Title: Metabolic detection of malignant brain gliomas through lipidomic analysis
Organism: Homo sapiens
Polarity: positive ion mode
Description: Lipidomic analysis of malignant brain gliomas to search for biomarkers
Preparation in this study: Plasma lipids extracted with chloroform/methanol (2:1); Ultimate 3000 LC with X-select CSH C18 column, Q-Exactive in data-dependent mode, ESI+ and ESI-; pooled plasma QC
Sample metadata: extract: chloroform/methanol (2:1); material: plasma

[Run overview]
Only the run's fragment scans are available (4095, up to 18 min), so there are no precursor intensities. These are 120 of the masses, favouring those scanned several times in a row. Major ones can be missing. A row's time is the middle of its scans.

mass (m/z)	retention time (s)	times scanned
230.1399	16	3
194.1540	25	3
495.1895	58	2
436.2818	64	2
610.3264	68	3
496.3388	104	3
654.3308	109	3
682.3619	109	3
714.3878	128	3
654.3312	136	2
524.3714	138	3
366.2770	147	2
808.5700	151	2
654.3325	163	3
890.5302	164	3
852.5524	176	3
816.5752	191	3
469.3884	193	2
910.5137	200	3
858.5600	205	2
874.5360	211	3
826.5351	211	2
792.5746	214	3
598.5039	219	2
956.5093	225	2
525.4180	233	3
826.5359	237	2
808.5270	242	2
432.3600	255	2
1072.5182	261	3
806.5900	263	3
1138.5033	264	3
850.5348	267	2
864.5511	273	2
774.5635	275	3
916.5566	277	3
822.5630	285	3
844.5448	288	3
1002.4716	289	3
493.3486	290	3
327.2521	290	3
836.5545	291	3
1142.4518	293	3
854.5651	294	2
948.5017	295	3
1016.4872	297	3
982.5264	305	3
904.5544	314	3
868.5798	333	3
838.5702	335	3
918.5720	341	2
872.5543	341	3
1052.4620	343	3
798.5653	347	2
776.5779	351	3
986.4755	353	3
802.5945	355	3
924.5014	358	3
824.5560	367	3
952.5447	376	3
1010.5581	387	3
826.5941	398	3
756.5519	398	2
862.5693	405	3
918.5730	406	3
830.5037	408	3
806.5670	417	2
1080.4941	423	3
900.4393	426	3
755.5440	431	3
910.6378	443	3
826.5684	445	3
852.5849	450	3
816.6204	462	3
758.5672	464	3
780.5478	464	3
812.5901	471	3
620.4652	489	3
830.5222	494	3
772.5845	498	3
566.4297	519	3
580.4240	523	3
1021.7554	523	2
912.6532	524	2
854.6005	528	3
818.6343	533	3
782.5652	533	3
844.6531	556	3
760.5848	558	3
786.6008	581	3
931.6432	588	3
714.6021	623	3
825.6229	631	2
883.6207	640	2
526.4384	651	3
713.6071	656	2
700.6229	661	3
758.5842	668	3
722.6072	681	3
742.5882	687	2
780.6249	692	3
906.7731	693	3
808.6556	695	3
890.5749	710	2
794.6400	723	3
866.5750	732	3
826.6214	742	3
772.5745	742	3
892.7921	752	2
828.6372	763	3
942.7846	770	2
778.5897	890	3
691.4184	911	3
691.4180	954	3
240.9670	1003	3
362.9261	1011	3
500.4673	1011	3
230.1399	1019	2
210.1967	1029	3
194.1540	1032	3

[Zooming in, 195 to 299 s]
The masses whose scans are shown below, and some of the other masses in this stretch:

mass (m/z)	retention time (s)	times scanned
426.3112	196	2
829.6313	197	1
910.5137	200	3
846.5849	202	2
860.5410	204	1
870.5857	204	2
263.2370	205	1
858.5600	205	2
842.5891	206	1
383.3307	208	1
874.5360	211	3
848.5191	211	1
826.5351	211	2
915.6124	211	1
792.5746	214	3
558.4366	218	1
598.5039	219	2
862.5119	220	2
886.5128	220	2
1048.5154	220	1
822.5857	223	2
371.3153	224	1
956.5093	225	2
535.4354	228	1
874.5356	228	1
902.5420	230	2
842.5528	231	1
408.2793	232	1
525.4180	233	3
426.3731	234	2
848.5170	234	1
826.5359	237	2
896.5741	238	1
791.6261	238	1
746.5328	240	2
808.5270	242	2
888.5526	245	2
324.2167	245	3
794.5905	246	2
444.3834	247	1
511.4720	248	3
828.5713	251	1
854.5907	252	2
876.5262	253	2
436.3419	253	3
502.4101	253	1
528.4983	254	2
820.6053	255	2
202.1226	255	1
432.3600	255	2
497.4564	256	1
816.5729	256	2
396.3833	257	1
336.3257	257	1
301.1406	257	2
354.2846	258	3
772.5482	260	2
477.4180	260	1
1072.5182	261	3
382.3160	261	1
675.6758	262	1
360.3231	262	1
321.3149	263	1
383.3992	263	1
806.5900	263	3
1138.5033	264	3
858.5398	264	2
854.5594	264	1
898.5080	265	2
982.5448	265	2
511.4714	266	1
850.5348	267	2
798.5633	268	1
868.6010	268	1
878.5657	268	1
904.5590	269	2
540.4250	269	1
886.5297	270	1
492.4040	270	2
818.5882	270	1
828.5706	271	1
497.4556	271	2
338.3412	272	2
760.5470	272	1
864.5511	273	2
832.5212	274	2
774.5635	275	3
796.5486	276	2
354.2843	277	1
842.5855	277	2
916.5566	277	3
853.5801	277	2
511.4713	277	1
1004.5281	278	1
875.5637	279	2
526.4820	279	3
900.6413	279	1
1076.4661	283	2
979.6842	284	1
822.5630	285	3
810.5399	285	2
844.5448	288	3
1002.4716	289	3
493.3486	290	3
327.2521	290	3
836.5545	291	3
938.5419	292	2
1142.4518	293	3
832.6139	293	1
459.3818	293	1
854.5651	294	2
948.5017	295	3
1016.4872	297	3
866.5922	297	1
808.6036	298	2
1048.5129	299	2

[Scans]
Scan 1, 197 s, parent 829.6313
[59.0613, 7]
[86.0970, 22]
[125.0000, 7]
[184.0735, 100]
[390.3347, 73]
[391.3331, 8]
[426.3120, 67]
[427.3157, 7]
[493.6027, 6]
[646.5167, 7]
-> Small ions: 86.0970 C5H12N+, 59.0613 C2H7N2+. No formula scored well. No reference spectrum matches.

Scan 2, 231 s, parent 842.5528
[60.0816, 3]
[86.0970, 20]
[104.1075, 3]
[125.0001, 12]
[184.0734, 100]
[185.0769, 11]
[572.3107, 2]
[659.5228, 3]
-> Best ion formula, uncertain: C43H82NNaO11P+. Another ion of the same compound would help confirm this.
Annotated peaks:
- 86.0970 = C5H12N+

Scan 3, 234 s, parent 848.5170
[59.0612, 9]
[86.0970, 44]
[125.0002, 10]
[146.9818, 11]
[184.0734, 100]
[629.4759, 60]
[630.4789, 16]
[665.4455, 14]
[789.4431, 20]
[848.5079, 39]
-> Small ions: 86.0970 C5H12N+, 59.0612 C2H7N2+. No formula scored well. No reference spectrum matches.

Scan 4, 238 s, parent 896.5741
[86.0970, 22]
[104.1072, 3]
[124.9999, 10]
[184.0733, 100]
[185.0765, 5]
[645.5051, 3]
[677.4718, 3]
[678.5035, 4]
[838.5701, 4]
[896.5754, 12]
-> Probably PC 44:11;O, C52H82NO9P, as [M+H]+.
Annotated peaks:
- 86.0970 = C5H12N+
- 124.9999 = C2H6O4P+
- 896.5754 = C52H83NO9P+ precursor

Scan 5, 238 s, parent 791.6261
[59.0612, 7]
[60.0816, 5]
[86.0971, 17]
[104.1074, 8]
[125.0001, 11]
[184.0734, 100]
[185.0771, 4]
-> Small ions: 104.1074 C5H14NO+, 86.0971 C5H12N+, 59.0612 C2H7N2+. No formula scored well. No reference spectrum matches.

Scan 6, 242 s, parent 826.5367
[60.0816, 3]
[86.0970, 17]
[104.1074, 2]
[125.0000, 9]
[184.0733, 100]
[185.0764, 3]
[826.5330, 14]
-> Fragments are those of a phosphatidylcholine. Mass fits PC 40:10, C48H76NO8P, as [M+H]+.
Annotated peaks:
- 86.0970 = C5H12N+
- 125.0000 = C2H6O4P+
- 826.5330 = C48H77NO8P+ precursor

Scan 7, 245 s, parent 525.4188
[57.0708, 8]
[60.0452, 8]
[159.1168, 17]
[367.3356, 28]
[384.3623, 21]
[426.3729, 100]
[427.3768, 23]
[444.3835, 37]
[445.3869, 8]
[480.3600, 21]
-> Small ions: 159.1168 C12H15+, 60.0452 C2H6NO+, 57.0708 C4H9+. No formula scored well. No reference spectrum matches.

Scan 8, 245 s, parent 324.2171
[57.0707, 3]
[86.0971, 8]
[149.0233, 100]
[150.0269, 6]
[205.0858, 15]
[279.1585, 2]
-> Tentatively 2-O-(3-methylbutyl) 1-O-pentyl benzene-1,2-dicarboxylate, CCCCCOC(=O)c1ccccc1C(=O)OCCC(C)C or a related isomer (C18H26O4, [M+NH4]+). Class: Benzene and substituted derivatives.
Annotated peaks:
- 149.0233 = C8H5O3+

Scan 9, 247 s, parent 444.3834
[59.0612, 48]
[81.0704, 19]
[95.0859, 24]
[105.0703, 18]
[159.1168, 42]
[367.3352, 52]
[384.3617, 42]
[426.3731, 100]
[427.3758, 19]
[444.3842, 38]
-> Best ion formula, uncertain: C29H50NO2+. Class: Steroids and steroid derivatives.
Annotated peaks:
- 81.0704 = C6H9+
- 95.0859 = C7H11+
- 105.0703 = C8H9+
- 159.1168 = C12H15+
- 367.3352 = C27H43+
- 384.3617 = C27H46N+
- 426.3731 = C29H48NO+
- 444.3842 = C29H50NO2+ precursor

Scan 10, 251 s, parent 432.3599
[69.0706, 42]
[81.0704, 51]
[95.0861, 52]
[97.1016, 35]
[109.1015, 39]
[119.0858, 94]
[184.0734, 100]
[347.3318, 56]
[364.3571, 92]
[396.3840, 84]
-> Losses from the precursor: HCl to 396.3840. Small ions: 119.0858 C9H11+, 109.1015 C8H13+, 97.1016 C7H13+, 95.0861 C7H11+, 81.0704 C6H9+, 69.0706 C5H9+. No formula scored well. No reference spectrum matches.

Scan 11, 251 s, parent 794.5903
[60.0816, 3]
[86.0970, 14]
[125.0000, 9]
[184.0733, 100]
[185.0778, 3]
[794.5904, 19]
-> Tentatively the lipid PC O-34:1;O3 (C42H84NO10P, [M+H]+).
Annotated peaks:
- 86.0970 = C5H12N+
- 125.0000 = C2H6O4P+
- 794.5904 = C42H85NO10P+ precursor

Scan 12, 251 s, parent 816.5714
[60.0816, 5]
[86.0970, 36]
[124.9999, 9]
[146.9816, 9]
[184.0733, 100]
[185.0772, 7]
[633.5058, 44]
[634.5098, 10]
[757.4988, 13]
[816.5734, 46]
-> Probably PC 36:3;O2, C44H82NO10P, as [M+H]+.
Annotated peaks:
- 60.0816 = C3H10N+
- 86.0970 = C5H12N+
- 124.9999 = C2H6O4P+
- 757.4988 = C41H74O10P+
- 816.5734 = C44H83NO10P+ precursor

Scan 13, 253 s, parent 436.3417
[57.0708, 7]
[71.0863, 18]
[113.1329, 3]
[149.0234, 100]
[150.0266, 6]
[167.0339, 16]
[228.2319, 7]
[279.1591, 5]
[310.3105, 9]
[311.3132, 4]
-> C26H46NO4+; most likely C26H42O4 as [M+NH4]+. No structure assigned. Class: Benzene and substituted derivatives.
Annotated peaks:
- 57.0708 = C4H9+
- 71.0863 = C5H11+
- 149.0234 = C8H5O3+
- 167.0339 = C8H7O4+
- 228.2319 = C14H30NO+
- 279.1591 = C16H23O4+
- 310.3105 = C20H40NO+
Possible structures for C26H42O4 [M+NH4]+ (probability):
- Dinonyl phthalate, CCCCCCCCCOC(=O)c1ccccc1C(=O)OCCCCCCCCC, p=11%
- Octyl decyl phthalate, CCCCCCCCCCOC(=O)c1ccccc1C(=O)OCCCCCCCC, p=5%
- 1-O-heptyl 2-O-undecyl benzene-1,2-dicarboxylate, CCCCCCCCCCCOC(=O)c1ccccc1C(=O)OCCCCCCC, p=4%
- bis(2-ethylheptyl) benzene-1,2-dicarboxylate, CCCCCC(CC)COC(=O)c1ccccc1C(=O)OCC(CC)CCCCC, p=3%
- something else, p=77%

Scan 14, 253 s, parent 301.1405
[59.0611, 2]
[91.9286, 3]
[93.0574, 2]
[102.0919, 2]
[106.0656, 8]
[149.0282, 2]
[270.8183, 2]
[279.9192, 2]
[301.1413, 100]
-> Small ions: 106.0656 C7H8N+, 59.0611 C2H7N2+. No formula scored well. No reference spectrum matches.

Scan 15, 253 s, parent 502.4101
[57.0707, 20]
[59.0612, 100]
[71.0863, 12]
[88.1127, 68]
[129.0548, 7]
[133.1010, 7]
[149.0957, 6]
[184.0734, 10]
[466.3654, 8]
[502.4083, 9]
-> Small ions: 133.1010 C10H13+, 88.1127 C5H14N+, 71.0863 C5H11+, 59.0612 C2H7N2+, 57.0707 C4H9+. No formula scored well. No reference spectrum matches.

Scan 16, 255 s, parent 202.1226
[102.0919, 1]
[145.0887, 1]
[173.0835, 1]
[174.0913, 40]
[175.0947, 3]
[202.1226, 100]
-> Tentatively 6-ethoxy-2,4-dimethylquinoline, CCOc1ccc2nc(C)cc(C)c2c1 (C13H15NO, [M+H]+). Class: Quinolines and derivatives.
Annotated peaks:
- 174.0913 = C11H12NO+
- 202.1226 = C13H16NO+ precursor
Possible structures for C13H15NO [M+H]+ (probability):
- 6-ethoxy-2,4-dimethylquinoline, CCOc1ccc2nc(C)cc(C)c2c1, p=67%
- something else, p=33%

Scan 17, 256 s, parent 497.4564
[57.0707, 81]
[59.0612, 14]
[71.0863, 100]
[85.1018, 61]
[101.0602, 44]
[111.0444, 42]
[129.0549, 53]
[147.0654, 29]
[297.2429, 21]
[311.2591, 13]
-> The ion is C31H61O4+. Class: Fatty Acyls.
Annotated peaks:
- 57.0707 = C4H9+
- 71.0863 = C5H11+
- 85.1018 = C6H13+
- 101.0602 = C5H9O2+
- 111.0444 = C6H7O2+
- 129.0549 = C6H9O3+
- 147.0654 = C6H11O4+
- 297.2429 = C18H33O3+
- 311.2591 = C19H35O3+

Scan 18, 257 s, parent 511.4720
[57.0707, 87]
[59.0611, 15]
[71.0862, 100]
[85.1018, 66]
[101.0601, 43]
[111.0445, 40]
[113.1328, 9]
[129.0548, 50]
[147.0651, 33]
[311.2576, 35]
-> The ion is C32H63O4+. Class: Fatty Acyls.
Annotated peaks:
- 57.0707 = C4H9+
- 71.0862 = C5H11+
- 85.1018 = C6H13+
- 101.0601 = C5H9O2+
- 111.0445 = C6H7O2+
- 113.1328 = C8H17+
- 129.0548 = C6H9O3+
- 147.0651 = C6H11O4+
- 311.2576 = C19H35O3+

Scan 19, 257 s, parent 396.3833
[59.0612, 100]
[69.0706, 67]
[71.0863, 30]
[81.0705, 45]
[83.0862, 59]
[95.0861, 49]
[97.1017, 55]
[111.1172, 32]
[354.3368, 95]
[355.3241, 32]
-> Losses from the precursor: C3H6 to 354.3368. Small ions: 111.1172 C8H15+, 97.1017 C7H13+, 95.0861 C7H11+, 83.0862 C6H11+, 81.0705 C6H9+, 71.0863 C5H11+, 69.0706 C5H9+, 59.0612 C2H7N2+. No formula scored well. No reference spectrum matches.

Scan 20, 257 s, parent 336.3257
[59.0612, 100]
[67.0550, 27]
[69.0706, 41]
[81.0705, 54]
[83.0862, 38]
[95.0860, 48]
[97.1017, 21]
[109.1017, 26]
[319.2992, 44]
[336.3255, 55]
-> Best ion formula, uncertain: C22H42NO+. The call may need more than this one scan.
Annotated peaks:
- 67.0550 = C5H7+
- 69.0706 = C5H9+
- 81.0705 = C6H9+
- 83.0862 = C6H11+
- 95.0860 = C7H11+
- 97.1017 = C7H13+
- 109.1017 = C8H13+
- 319.2992 = C22H39O+
- 336.3255 = C22H42NO+ precursor

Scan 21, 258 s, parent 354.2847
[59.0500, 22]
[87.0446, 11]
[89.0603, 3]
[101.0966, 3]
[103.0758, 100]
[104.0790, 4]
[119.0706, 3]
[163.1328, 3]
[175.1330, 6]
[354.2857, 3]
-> C17H40NO6+; most likely C17H36O6 as [M+NH4]+. No structure assigned. Class: Organooxygen compounds.
Annotated peaks:
- 59.0500 = C3H7O+
- 87.0446 = C4H7O2+
- 103.0758 = C5H11O2+
- 175.1330 = C9H19O3+
- 354.2857 = C17H40NO6+ precursor
Possible structures for C17H36O6 [M+NH4]+ (probability):
- CCCCOCCOCCOCOCCOCCOCCCC, p=42%
- something else, p=58%

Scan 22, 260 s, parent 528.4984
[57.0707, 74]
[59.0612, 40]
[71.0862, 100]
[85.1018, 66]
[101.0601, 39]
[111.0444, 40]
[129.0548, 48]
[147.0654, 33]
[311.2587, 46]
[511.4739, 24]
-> C32H66NO4+; most likely C32H62O4 as [M+NH4]+. No structure assigned. Class: Fatty Acyls.
Annotated peaks:
- 57.0707 = C4H9+
- 71.0862 = C5H11+
- 85.1018 = C6H13+
- 101.0601 = C5H9O2+
- 111.0444 = C6H7O2+
- 129.0548 = C6H9O3+
- 147.0654 = C6H11O4+
- 511.4739 = C32H63O4+
Possible structures for C32H62O4 [M+NH4]+ (probability):
- bis(11-methyldodecyl) hexanedioate, CC(C)CCCCCCCCCCOC(=O)CCCCC(=O)OCCCCCCCCCCC(C)C, p=16%
- ditridecyl hexanedioate, CCCCCCCCCCCCCOC(=O)CCCCC(=O)OCCCCCCCCCCCCC, p=12%
- something else, p=72%

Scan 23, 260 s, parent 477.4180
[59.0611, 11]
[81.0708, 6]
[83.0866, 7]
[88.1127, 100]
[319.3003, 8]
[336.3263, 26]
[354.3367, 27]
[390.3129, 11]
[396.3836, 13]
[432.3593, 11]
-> Small ions: 88.1127 C5H14N+, 83.0866 C6H11+, 81.0708 C6H9+, 59.0611 C2H7N2+. No formula scored well. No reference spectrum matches.

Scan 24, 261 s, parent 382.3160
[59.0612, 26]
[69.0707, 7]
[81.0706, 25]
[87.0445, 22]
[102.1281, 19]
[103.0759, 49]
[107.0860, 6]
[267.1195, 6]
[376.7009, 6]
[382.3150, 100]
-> Small ions: 107.0860 C8H11+, 102.1281 C6H16N+, 87.0445 C4H7O2+, 81.0706 C6H9+, 69.0707 C5H9+, 59.0612 C2H7N2+. Ranked ion formulas (unconfirmed): C20H40N5O2+, score 0.23. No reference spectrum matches.

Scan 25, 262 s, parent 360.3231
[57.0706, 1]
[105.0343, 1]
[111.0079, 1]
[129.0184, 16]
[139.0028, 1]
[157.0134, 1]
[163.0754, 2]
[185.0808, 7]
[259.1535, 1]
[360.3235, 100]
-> The ion is C22H43NNaO+. Another ion of the same compound would help confirm this.

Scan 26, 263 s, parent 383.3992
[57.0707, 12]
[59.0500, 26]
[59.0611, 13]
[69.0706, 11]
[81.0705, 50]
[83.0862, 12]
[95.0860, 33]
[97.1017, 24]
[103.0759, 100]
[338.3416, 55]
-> Losses from the precursor: C2H7N to 338.3416. Small ions: 97.1017 C7H13+, 95.0860 C7H11+, 83.0862 C6H11+, 81.0705 C6H9+, 69.0706 C5H9+, 59.0611 C2H7N2+, 59.0500 C3H7O+, 57.0707 C4H9+. No formula scored well. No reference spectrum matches.

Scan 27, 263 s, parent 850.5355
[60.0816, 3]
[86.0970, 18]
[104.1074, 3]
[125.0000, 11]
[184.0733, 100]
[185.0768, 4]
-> Fragments are those of a phosphatidylcholine. Mass fits PC 42:12, C50H76NO8P, as [M+H]+.
Annotated peaks:
- 86.0970 = C5H12N+
- 125.0000 = C2H6O4P+

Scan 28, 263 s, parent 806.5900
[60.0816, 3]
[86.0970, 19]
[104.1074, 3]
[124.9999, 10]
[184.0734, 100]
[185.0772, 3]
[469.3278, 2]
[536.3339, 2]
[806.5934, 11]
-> Tentatively the lipid PC 35:1;O2 (C43H84NO10P, [M+H]+).
Annotated peaks:
- 86.0970 = C5H12N+
- 124.9999 = C2H6O4P+
- 806.5934 = C43H85NO10P+ precursor

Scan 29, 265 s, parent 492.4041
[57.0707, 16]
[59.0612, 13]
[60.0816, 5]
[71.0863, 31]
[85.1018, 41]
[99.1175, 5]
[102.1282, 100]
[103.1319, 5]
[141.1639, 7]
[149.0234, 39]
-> The ion is C30H54NO4+. Class: Benzene and substituted derivatives.
Annotated peaks:
- 57.0707 = C4H9+
- 71.0863 = C5H11+
- 85.1018 = C6H13+
- 99.1175 = C7H15+
- 141.1639 = C10H21+
- 149.0234 = C8H5O3+

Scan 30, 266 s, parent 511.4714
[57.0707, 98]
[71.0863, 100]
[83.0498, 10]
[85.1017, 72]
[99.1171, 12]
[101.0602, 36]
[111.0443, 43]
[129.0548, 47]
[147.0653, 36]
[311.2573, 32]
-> The ion is C32H63O4+. Class: Fatty Acyls.
Annotated peaks:
- 57.0707 = C4H9+
- 71.0863 = C5H11+
- 83.0498 = C5H7O+
- 85.1017 = C6H13+
- 99.1171 = C7H15+
- 101.0602 = C5H9O2+
- 111.0443 = C6H7O2+
- 129.0548 = C6H9O3+
- 147.0653 = C6H11O4+
- 311.2573 = C19H35O3+

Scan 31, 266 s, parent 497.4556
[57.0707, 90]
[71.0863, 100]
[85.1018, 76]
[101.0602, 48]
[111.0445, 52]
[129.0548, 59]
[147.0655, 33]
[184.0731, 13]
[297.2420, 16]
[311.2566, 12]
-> The ion is C31H61O4+. Class: Fatty Acyls.
Annotated peaks:
- 57.0707 = C4H9+
- 71.0863 = C5H11+
- 85.1018 = C6H13+
- 101.0602 = C5H9O2+
- 111.0445 = C6H7O2+
- 129.0548 = C6H9O3+
- 147.0655 = C6H11O4+
- 297.2420 = C18H33O3+

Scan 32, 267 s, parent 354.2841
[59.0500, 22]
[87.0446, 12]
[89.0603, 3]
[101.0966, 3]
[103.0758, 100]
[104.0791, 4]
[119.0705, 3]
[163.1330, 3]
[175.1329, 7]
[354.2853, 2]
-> C17H40NO6+; most likely C17H36O6 as [M+NH4]+. No structure assigned. Class: Organooxygen compounds.
Annotated peaks:
- 59.0500 = C3H7O+
- 87.0446 = C4H7O2+
- 103.0758 = C5H11O2+
- 175.1329 = C9H19O3+
- 354.2853 = C17H40NO6+ precursor
Possible structures for C17H36O6 [M+NH4]+ (probability):
- CCCCOCCOCCOCOCCOCCOCCCC, p=42%
- something else, p=58%

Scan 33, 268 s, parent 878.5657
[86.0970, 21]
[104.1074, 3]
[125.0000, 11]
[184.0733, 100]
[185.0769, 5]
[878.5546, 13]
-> PC 44:12, C52H80NO8P, [M+H]+; phosphatidylcholine by its class-specific fragments.
Annotated peaks:
- 86.0970 = C5H12N+
- 125.0000 = C2H6O4P+

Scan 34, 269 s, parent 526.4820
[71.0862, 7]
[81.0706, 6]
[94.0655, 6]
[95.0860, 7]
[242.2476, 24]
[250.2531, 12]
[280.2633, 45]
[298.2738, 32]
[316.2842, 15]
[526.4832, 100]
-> The ion is C32H64NO4+.
Annotated peaks:
- 71.0862 = C5H11+
- 81.0706 = C6H9+
- 94.0655 = C6H8N+
- 95.0860 = C7H11+
- 242.2476 = C15H32NO+
- 250.2531 = C17H32N+
- 280.2633 = C18H34NO+
- 298.2738 = C18H36NO2+
- 316.2842 = C18H38NO3+
- 526.4832 = C32H64NO4+ precursor

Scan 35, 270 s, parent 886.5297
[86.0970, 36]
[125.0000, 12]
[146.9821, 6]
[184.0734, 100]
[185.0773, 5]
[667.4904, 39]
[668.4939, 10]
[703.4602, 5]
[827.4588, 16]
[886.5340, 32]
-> Losses from the precursor: C3H9N to 827.4588. Small ions: 86.0970 C5H12N+. No formula scored well. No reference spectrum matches.

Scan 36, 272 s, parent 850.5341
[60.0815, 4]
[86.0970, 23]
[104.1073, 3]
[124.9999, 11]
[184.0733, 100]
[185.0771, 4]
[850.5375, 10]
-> [M+H]+ of PC 42:12, C50H76NO8P (rule-based lipid annotation).
Annotated peaks:
- 60.0815 = C3H10N+
- 86.0970 = C5H12N+
- 124.9999 = C2H6O4P+
- 850.5375 = C50H77NO8P+ precursor

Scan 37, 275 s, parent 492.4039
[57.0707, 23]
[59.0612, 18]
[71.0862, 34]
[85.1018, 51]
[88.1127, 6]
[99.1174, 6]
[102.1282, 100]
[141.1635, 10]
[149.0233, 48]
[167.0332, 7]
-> The ion is C30H54NO4+. Class: Benzene and substituted derivatives.
Annotated peaks:
- 57.0707 = C4H9+
- 71.0862 = C5H11+
- 85.1018 = C6H13+
- 99.1174 = C7H15+
- 141.1635 = C10H21+
- 149.0233 = C8H5O3+
- 167.0332 = C8H7O4+

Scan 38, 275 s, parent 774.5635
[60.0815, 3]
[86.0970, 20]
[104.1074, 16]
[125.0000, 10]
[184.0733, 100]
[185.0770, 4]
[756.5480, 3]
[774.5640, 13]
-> The ion is C42H81NO9P+. Class: Glycerophospholipids.
Annotated peaks:
- 86.0970 = C5H12N+
- 104.1074 = C5H14NO+
- 125.0000 = C2H6O4P+
- 774.5640 = C42H81NO9P+ precursor

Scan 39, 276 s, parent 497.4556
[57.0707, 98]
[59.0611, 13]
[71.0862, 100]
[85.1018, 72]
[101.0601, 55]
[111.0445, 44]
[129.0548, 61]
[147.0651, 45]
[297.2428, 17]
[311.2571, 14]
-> The ion is C31H61O4+. Class: Fatty Acyls.
Annotated peaks:
- 57.0707 = C4H9+
- 71.0862 = C5H11+
- 85.1018 = C6H13+
- 101.0601 = C5H9O2+
- 111.0445 = C6H7O2+
- 129.0548 = C6H9O3+
- 147.0651 = C6H11O4+
- 297.2428 = C18H33O3+
- 311.2571 = C19H35O3+

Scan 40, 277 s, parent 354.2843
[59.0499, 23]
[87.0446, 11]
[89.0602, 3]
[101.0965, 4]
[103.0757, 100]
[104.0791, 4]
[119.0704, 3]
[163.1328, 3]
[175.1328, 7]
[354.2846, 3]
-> C17H40NO6+; most likely C17H36O6 as [M+NH4]+. No structure assigned. Class: Organooxygen compounds.
Annotated peaks:
- 59.0499 = C3H7O+
- 87.0446 = C4H7O2+
- 103.0757 = C5H11O2+
- 175.1328 = C9H19O3+
- 354.2846 = C17H40NO6+ precursor
Possible structures for C17H36O6 [M+NH4]+ (probability):
- CCCCOCCOCCOCOCCOCCOCCCC, p=42%
- something else, p=58%

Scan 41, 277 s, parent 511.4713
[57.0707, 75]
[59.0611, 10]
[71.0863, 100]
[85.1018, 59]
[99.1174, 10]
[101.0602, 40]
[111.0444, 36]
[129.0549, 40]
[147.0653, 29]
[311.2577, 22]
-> The ion is C32H63O4+. Class: Fatty Acyls.
Annotated peaks:
- 57.0707 = C4H9+
- 71.0863 = C5H11+
- 85.1018 = C6H13+
- 99.1174 = C7H15+
- 101.0602 = C5H9O2+
- 111.0444 = C6H7O2+
- 129.0549 = C6H9O3+
- 147.0653 = C6H11O4+
- 311.2577 = C19H35O3+

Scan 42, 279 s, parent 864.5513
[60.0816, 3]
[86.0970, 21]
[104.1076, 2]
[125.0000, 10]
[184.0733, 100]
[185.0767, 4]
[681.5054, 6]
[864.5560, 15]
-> Level 4: C51H79NO8P+.
Annotated peaks:
- 86.0970 = C5H12N+
- 125.0000 = C2H6O4P+
- 864.5560 = C51H79NO8P+ precursor

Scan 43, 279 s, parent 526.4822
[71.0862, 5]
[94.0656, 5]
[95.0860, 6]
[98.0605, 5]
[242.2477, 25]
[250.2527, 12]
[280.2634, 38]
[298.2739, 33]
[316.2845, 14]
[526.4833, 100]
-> The ion is C32H64NO4+.
Annotated peaks:
- 71.0862 = C5H11+
- 94.0656 = C6H8N+
- 95.0860 = C7H11+
- 98.0605 = C5H8NO+
- 242.2477 = C15H32NO+
- 250.2527 = C17H32N+
- 280.2634 = C18H34NO+
- 298.2739 = C18H36NO2+
- 316.2845 = C18H38NO3+
- 526.4833 = C32H64NO4+ precursor

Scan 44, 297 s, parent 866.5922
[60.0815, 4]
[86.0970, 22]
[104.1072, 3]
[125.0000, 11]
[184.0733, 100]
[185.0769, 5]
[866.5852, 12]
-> Tentatively the lipid PC 40:6;O2 (C48H84NO10P, [M+H]+).
Annotated peaks:
- 86.0970 = C5H12N+
- 125.0000 = C2H6O4P+
- 866.5852 = C48H85NO10P+ precursor

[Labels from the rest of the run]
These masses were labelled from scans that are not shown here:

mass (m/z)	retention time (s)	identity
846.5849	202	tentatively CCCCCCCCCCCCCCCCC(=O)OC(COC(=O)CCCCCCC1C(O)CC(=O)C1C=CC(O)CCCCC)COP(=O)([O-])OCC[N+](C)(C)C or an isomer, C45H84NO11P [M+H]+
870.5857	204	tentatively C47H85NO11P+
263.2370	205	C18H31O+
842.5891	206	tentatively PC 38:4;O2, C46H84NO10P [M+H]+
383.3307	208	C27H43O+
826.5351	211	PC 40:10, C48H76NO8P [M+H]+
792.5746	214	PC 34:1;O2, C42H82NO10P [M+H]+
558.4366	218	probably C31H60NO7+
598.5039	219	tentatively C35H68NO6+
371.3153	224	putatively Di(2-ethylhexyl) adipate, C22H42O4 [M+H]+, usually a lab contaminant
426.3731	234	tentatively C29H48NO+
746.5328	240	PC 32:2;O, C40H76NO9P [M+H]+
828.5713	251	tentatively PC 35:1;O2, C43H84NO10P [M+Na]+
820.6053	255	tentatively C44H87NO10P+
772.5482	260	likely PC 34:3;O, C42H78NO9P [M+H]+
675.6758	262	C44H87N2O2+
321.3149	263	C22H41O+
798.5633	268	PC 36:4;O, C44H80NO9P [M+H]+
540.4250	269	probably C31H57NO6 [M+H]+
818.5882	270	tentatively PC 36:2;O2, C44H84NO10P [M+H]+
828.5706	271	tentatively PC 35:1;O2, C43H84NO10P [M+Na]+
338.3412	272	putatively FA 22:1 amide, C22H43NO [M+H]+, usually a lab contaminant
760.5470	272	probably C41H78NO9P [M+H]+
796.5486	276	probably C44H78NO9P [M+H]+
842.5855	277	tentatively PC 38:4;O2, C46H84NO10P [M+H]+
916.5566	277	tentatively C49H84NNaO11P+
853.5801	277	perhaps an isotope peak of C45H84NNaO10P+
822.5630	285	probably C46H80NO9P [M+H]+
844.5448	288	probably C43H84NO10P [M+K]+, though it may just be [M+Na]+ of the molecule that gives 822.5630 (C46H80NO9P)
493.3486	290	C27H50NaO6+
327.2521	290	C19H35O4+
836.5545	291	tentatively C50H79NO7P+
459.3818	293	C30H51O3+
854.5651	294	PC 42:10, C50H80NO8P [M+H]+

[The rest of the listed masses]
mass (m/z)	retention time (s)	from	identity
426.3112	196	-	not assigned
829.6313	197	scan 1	not assigned
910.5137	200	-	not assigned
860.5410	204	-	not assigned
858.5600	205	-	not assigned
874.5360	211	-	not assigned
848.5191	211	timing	probably [M+Na]+ of the molecule that gives 826.5351 (PC 40:10)
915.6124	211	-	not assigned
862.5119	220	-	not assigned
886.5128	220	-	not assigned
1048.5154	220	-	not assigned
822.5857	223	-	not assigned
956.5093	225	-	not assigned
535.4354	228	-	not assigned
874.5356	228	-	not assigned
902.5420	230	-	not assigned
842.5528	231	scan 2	tentatively C43H82NNaO11P+
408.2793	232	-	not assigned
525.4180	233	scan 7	not assigned
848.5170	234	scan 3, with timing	probably [M+Na]+ of the molecule that gives 826.5359 (PC 40:10)
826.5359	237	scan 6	PC 40:10, C48H76NO8P [M+H]+
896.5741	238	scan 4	likely PC 44:11;O, C52H82NO9P [M+H]+
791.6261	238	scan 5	not assigned
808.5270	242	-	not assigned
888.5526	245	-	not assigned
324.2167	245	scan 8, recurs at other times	tentatively 2-O-(3-methylbutyl) 1-O-pentyl benzene-1,2-dicarboxylate or an isomer, C18H26O4 [M+NH4]+, usually a lab contaminant (perhaps background, or a peak's tail)
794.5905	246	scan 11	tentatively PC O-34:1;O3, C42H84NO10P [M+H]+
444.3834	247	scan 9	tentatively C29H50NO2+
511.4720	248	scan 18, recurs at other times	C32H63O4+ (perhaps background, or a peak's tail)
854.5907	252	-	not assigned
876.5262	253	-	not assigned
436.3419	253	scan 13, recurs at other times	probably C26H42O4 [M+NH4]+ (perhaps background, or a peak's tail)
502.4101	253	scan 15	not assigned
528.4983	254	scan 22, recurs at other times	probably C32H62O4 [M+NH4]+ (perhaps background, or a peak's tail)
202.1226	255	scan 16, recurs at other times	tentatively 6-ethoxy-2,4-dimethylquinoline, C13H15NO [M+H]+ (perhaps background, or a peak's tail)
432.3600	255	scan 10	not assigned
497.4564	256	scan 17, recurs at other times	C31H61O4+ (perhaps background, or a peak's tail)
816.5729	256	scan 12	likely PC 36:3;O2, C44H82NO10P [M+H]+
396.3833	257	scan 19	not assigned
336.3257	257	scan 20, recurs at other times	tentatively C22H42NO+ (perhaps background, or a peak's tail)
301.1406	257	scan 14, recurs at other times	not assigned (perhaps background, or a peak's tail)
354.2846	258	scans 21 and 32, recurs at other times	probably C17H36O6 [M+NH4]+ (perhaps background, or a peak's tail)
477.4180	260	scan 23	not assigned
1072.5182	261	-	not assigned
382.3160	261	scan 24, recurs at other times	not assigned (perhaps background, or a peak's tail)
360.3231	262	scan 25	probably C22H43NNaO+
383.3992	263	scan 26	not assigned
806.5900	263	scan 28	tentatively PC 35:1;O2, C43H84NO10P [M+H]+
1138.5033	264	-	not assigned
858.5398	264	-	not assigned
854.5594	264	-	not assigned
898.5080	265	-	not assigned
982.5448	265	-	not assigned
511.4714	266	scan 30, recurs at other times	C32H63O4+ (perhaps background, or a peak's tail)
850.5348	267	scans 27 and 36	PC 42:12, C50H76NO8P [M+H]+
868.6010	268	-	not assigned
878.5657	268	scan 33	PC 44:12, C52H80NO8P [M+H]+
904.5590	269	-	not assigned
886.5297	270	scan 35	not assigned
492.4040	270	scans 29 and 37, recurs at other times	C30H54NO4+ (perhaps background, or a peak's tail)
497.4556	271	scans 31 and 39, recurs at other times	C31H61O4+ (perhaps background, or a peak's tail)
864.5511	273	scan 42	C51H79NO8P+
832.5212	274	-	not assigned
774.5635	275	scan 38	C42H81NO9P+
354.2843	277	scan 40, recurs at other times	probably C17H36O6 [M+NH4]+ (perhaps background, or a peak's tail)
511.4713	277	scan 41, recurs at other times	C32H63O4+ (perhaps background, or a peak's tail)
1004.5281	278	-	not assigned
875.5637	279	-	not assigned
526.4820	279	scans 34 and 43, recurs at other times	C32H64NO4+ (perhaps background, or a peak's tail)
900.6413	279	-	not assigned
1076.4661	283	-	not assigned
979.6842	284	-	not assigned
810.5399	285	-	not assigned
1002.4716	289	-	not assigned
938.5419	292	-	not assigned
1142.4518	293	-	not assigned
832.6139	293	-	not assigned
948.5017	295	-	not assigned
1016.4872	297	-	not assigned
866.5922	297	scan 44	tentatively PC 40:6;O2, C48H84NO10P [M+H]+
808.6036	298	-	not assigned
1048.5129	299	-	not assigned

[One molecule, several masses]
- At 211 s, 2 masses probably come from one molecule, PC 40:10 (C48H76NO8P): 826.5351 [M+H]+ and 848.5191 [M+Na]+.
- At 237 s, 2 masses probably come from one molecule, PC 40:10 (C48H76NO8P): 826.5359 [M+H]+ and 848.5170 [M+Na]+.